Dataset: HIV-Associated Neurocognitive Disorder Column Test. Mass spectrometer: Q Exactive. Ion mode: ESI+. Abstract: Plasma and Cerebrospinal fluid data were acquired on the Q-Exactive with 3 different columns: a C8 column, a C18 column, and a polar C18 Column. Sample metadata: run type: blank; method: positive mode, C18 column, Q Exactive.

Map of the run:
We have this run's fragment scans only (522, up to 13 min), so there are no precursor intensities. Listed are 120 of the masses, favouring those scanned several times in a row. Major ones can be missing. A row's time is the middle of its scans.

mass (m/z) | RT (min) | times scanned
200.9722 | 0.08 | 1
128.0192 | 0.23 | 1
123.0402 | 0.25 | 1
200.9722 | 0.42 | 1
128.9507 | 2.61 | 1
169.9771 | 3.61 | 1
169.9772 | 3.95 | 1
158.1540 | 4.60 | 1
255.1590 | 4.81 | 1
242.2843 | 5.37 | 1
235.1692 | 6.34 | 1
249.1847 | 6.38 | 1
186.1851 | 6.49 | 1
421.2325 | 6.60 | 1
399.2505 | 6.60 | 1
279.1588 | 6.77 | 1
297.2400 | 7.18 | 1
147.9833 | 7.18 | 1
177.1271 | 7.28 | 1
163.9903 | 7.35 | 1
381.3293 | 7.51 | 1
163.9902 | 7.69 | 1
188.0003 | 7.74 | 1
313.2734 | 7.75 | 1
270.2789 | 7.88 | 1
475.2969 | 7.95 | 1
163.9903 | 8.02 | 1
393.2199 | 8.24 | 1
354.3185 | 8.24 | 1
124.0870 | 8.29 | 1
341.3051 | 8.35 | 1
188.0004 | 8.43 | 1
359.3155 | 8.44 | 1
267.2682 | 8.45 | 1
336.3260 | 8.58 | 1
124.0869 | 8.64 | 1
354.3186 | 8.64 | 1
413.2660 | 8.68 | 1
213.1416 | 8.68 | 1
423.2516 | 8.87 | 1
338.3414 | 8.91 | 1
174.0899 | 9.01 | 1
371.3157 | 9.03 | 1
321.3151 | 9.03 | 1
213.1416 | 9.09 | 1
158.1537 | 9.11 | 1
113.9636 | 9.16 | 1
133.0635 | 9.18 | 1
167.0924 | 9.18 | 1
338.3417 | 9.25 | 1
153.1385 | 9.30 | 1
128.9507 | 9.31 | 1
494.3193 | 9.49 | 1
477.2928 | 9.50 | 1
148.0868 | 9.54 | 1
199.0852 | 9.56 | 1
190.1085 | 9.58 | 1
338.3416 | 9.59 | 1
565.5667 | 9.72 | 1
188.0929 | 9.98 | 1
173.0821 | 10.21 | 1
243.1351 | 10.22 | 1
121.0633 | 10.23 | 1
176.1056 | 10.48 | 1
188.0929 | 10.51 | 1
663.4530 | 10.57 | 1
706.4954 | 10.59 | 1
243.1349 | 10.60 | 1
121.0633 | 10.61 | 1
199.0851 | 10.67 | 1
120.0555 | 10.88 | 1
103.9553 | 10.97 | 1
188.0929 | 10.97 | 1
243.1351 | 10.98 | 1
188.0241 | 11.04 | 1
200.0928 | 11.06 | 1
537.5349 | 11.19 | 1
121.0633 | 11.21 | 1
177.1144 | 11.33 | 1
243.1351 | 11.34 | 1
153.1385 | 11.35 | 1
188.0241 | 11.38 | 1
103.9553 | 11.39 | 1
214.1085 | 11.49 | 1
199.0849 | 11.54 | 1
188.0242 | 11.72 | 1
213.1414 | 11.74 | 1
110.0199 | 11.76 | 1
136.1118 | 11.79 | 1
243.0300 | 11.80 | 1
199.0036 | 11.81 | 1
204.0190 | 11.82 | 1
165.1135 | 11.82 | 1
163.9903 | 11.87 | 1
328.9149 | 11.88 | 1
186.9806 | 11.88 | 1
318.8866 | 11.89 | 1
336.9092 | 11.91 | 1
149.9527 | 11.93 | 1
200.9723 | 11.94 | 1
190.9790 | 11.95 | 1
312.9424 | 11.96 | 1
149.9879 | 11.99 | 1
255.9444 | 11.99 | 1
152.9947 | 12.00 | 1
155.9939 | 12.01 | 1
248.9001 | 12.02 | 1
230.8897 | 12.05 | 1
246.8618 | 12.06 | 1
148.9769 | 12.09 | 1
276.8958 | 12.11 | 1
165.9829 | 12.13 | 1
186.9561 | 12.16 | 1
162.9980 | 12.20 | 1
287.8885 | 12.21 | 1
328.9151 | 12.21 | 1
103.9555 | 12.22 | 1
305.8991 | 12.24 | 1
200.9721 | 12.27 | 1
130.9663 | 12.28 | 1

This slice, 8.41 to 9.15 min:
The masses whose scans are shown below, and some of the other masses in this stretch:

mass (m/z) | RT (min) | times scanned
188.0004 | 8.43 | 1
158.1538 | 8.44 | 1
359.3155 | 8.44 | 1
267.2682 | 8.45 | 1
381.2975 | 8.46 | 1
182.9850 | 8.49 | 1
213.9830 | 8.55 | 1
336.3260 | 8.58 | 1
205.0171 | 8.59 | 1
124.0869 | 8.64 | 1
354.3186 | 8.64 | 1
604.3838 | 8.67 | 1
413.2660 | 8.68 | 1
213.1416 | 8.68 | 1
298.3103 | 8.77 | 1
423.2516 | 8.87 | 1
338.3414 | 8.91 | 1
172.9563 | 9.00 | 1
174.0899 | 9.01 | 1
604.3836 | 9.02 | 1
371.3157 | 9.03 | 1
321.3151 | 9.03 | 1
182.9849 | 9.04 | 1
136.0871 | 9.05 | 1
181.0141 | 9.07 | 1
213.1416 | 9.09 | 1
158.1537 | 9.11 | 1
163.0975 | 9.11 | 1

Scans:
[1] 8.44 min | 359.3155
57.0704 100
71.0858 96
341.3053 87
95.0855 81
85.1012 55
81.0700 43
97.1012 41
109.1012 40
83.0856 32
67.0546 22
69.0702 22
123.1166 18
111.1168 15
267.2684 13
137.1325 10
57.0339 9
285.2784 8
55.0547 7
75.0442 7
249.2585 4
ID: Assigned product ions: 341.3053 C21H41O3+, 95.0855 C7H11+, 85.1012 C6H13+, 81.0700 C6H9+, 71.0858 C5H11+, 57.0704 C4H9+. MG 18:0, C21H42O4, [M+H]+ (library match). Class: monoacylglycerol.

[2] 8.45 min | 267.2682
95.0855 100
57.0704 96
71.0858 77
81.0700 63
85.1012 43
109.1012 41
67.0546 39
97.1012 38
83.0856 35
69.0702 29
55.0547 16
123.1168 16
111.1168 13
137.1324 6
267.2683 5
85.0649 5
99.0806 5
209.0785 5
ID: Peaks explained: 95.0855 C7H11+, 71.0858 C5H11+, 57.0704 C4H9+. The ion is C18H35O+. Confidence 1.00. Class: Fatty Acyls.

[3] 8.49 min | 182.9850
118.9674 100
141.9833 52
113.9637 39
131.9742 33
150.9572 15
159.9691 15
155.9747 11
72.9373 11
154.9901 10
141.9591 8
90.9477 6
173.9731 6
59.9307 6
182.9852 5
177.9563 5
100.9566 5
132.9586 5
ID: Likely inorganic or metal-containing ion. Confidence 0.80.

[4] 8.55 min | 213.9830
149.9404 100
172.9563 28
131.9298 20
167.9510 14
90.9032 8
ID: Likely inorganic or metal-containing ion. Confidence 0.80.

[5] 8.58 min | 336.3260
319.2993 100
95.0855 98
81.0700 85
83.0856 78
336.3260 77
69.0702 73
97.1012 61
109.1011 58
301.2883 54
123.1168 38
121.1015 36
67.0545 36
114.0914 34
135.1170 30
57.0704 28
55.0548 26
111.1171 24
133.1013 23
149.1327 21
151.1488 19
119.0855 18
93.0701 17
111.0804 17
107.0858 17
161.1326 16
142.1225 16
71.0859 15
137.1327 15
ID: Assigned ions: 319.2993 C22H39O+, 95.0855 C7H11+, 83.0856 C6H11+, 81.0700 C6H9+. Ion C22H42NO+, likely [M+H]+ of C22H41NO; structure open. Confidence 0.93.

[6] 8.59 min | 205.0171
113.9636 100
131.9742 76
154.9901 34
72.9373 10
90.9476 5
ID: Likely inorganic or metal-containing ion. Confidence 0.80.

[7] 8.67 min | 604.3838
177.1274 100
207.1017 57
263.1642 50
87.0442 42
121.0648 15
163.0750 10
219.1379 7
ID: Fragment formulas: 207.1017 C12H15O3+, 177.1274 C12H17O+. [M+NH4]+ of C34H50O8, probably Cc1cc(CCC(=O)OCCOCCOCCOC(=O)CCc2cc(C)c(O)c(C(C)(C)C)c2)cc(C(C)(C)C)c1O. Confidence 0.85. Class: Benzene and substituted derivatives.
Possible structures for C34H50O8 [M+NH4]+ (probability): Cc1cc(CCC(=O)OCCOCCOCCOC(=O)CCc2cc(C)c(O)c(C(C)(C)C)c2)cc(C(C)(C)C)c1O (0.85) | other (0.15)

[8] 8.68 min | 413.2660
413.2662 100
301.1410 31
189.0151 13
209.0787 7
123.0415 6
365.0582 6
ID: Assigned product ions: 301.1410 C16H22NaO4+, 189.0151 C8H6NaO4+. Ion C24H38NaO4+, likely [M+Na]+ of C24H38O4; structure open. Confidence 0.94. Class: Benzene and substituted derivatives.
Possible structures for C24H38O4 [M+Na]+ (probability): Dioctyl Phthalate, CCCCCCCCOC(=O)c1ccccc1C(=O)OCCCCCCCC (0.44) | Diisooctyl phthalate, CC(C)CCCCCOC(=O)c1ccccc1C(=O)OCCCCCC(C)C (0.13) | other (0.43)

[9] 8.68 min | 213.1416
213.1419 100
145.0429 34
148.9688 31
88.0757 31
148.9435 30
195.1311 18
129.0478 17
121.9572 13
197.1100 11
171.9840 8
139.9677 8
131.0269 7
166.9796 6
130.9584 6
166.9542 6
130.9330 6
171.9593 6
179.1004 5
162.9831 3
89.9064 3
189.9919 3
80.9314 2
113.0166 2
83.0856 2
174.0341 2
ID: Precursor loses H2O to 195.1311. Formula: undetermined. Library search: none.

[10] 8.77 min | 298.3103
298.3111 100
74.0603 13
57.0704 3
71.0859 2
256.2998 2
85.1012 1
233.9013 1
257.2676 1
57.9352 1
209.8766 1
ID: Assigned product ions: 256.2998 C17H38N+, 85.1012 C6H13+, 74.0603 C3H8NO+, 71.0859 C5H11+, 57.0704 C4H9+. Ion C19H40NO+, likely [M+H]+ of C19H39NO; structure open. Confidence 0.97.
Possible structures for C19H39NO [M+H]+ (probability): N-hexadecyl-N-methylacetamide, CCCCCCCCCCCCCCCCN(C)C(C)=O (0.18) | other (0.82)

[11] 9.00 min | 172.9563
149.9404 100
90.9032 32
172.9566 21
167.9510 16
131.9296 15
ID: Likely inorganic or metal-containing ion. Confidence 0.80.

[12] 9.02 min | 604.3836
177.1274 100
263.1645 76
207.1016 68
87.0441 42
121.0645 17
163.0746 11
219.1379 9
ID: Assigned ions: 263.1645 C16H23O3+, 207.1016 C12H15O3+, 177.1274 C12H17O+, 163.0746 C10H11O2+, 121.0645 C8H9O+, 87.0441 C4H7O2+. [M+NH4]+ of C34H50O8, probably Cc1cc(CCC(=O)OCCOCCOCCOC(=O)CCc2cc(C)c(O)c(C(C)(C)C)c2)cc(C(C)(C)C)c1O. Confidence 0.85. Class: Benzene and substituted derivatives.
Possible structures for C34H50O8 [M+NH4]+ (probability): Cc1cc(CCC(=O)OCCOCCOCCOC(=O)CCc2cc(C)c(O)c(C(C)(C)C)c2)cc(C(C)(C)C)c1O (0.85) | other (0.15)

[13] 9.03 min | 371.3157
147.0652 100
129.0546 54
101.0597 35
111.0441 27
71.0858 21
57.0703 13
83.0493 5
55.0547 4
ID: Assigned product ions: 147.0652 C6H11O4+, 129.0546 C6H9O3+, 101.0597 C5H9O2+. [M+H]+ of Di(2-ethylhexyl) adipate (C22H42O4); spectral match. C(CC)CC(CC)COC(=O)CCCCC(=O)OCC(CC)CCCC Stereochemistry is not determined. (Fatty Acyls)

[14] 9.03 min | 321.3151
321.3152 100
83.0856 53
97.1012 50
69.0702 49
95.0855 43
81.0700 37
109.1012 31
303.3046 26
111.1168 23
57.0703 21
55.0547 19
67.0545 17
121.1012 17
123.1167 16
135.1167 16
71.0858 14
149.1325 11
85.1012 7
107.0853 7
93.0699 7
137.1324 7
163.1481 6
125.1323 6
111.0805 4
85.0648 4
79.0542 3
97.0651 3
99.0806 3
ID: Fragment formulas: 97.1012 C7H13+, 83.0856 C6H11+, 69.0702 C5H9+. The ion is C22H41O+. Confidence 1.00. Class: Fatty Acyls.

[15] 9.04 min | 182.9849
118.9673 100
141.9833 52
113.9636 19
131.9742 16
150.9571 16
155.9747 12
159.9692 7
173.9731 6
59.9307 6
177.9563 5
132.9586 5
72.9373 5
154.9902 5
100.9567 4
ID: Likely inorganic or metal-containing ion. Confidence 0.80.

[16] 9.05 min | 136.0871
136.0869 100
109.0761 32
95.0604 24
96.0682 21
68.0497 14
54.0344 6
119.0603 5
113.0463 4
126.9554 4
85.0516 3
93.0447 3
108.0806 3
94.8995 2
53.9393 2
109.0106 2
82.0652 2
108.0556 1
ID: Peaks explained: 109.0761 C6H9N2+, 95.0604 C5H7N2+, 68.0497 C4H6N+, 54.0344 C3H4N+. The ion is C7H10N3+. Confidence 1.00.

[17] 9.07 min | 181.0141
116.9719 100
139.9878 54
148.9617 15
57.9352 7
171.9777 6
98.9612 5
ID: Likely inorganic or metal-containing ion. Confidence 0.80.

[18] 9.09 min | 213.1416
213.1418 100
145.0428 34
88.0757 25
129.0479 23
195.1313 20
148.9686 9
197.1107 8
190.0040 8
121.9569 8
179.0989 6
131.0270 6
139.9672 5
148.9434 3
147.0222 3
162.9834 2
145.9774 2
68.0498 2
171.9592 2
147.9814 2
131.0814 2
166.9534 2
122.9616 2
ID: Precursor loses H2O to 195.1313. Formula: undetermined. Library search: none.

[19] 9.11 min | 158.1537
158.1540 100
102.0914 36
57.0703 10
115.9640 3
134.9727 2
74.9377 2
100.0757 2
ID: Precursor loses C4H8 to 102.0914. Assigned product ions: 102.0914 C5H12NO+, 57.0703 C4H9+. Ion C9H20NO+, likely [M+H]+ of C9H19NO; structure open. Confidence 0.80.

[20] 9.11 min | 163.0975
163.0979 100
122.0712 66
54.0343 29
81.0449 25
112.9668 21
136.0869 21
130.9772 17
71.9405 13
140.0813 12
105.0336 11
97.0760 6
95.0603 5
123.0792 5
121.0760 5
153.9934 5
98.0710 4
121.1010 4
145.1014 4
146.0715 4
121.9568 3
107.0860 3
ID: Precursor loses HCN to 136.0869. The ion is C8H11N4+. A better scan would help confirm this. Confidence 0.98.

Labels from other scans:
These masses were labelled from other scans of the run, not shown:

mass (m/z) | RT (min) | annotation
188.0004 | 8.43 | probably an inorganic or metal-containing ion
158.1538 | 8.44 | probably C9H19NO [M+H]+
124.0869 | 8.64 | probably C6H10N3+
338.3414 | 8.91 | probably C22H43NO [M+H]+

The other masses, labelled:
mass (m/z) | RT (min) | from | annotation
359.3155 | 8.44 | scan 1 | putatively MG 18:0, C21H42O4 [M+H]+
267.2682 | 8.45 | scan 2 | C18H35O+
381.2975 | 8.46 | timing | probably [M+Na]+ of the molecule that gives 359.3155 (putatively MG 18:0)
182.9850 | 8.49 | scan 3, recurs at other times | probably an inorganic or metal-containing ion (perhaps background, or a peak's tail)
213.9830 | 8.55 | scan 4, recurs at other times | probably an inorganic or metal-containing ion (perhaps background, or a peak's tail)
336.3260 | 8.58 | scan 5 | probably C22H41NO [M+H]+
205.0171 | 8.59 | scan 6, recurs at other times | probably an inorganic or metal-containing ion (perhaps background, or a peak's tail)
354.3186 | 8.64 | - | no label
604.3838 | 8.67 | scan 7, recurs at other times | likely Cc1cc(CCC(=O)OCCOCCOCCOC(=O)CCc2cc(C)c(O)c(C(C)(C)C)c2)cc(C(C)(C)C)c1O, C34H50O8 [M+NH4]+, usually a lab contaminant (perhaps background, or a peak's tail)
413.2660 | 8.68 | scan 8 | probably C24H38O4 [M+Na]+
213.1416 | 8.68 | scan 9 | no label
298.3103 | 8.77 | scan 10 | probably C19H39NO [M+H]+
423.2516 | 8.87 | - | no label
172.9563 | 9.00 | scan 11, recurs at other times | probably an inorganic or metal-containing ion (perhaps background, or a peak's tail)
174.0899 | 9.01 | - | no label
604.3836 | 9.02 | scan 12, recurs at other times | likely Cc1cc(CCC(=O)OCCOCCOCCOC(=O)CCc2cc(C)c(O)c(C(C)(C)C)c2)cc(C(C)(C)C)c1O, C34H50O8 [M+NH4]+, usually a lab contaminant (perhaps background, or a peak's tail)
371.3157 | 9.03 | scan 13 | putatively Di(2-ethylhexyl) adipate, C22H42O4 [M+H]+, usually a lab contaminant
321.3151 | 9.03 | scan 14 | C22H41O+
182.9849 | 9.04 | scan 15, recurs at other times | probably an inorganic or metal-containing ion (perhaps background, or a peak's tail)
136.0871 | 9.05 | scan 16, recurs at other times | C7H10N3+ (perhaps background, or a peak's tail)
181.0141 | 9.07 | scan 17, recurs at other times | probably an inorganic or metal-containing ion (perhaps background, or a peak's tail)
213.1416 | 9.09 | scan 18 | no label
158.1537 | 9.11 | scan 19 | probably C9H19NO [M+H]+
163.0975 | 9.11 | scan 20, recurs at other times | probably C8H11N4+ (perhaps background, or a peak's tail)

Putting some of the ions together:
- At 8.44 min, 2 masses probably come from one molecule, putatively MG 18:0 (C21H42O4): 359.3155 [M+H]+ and 381.2975 [M+Na]+.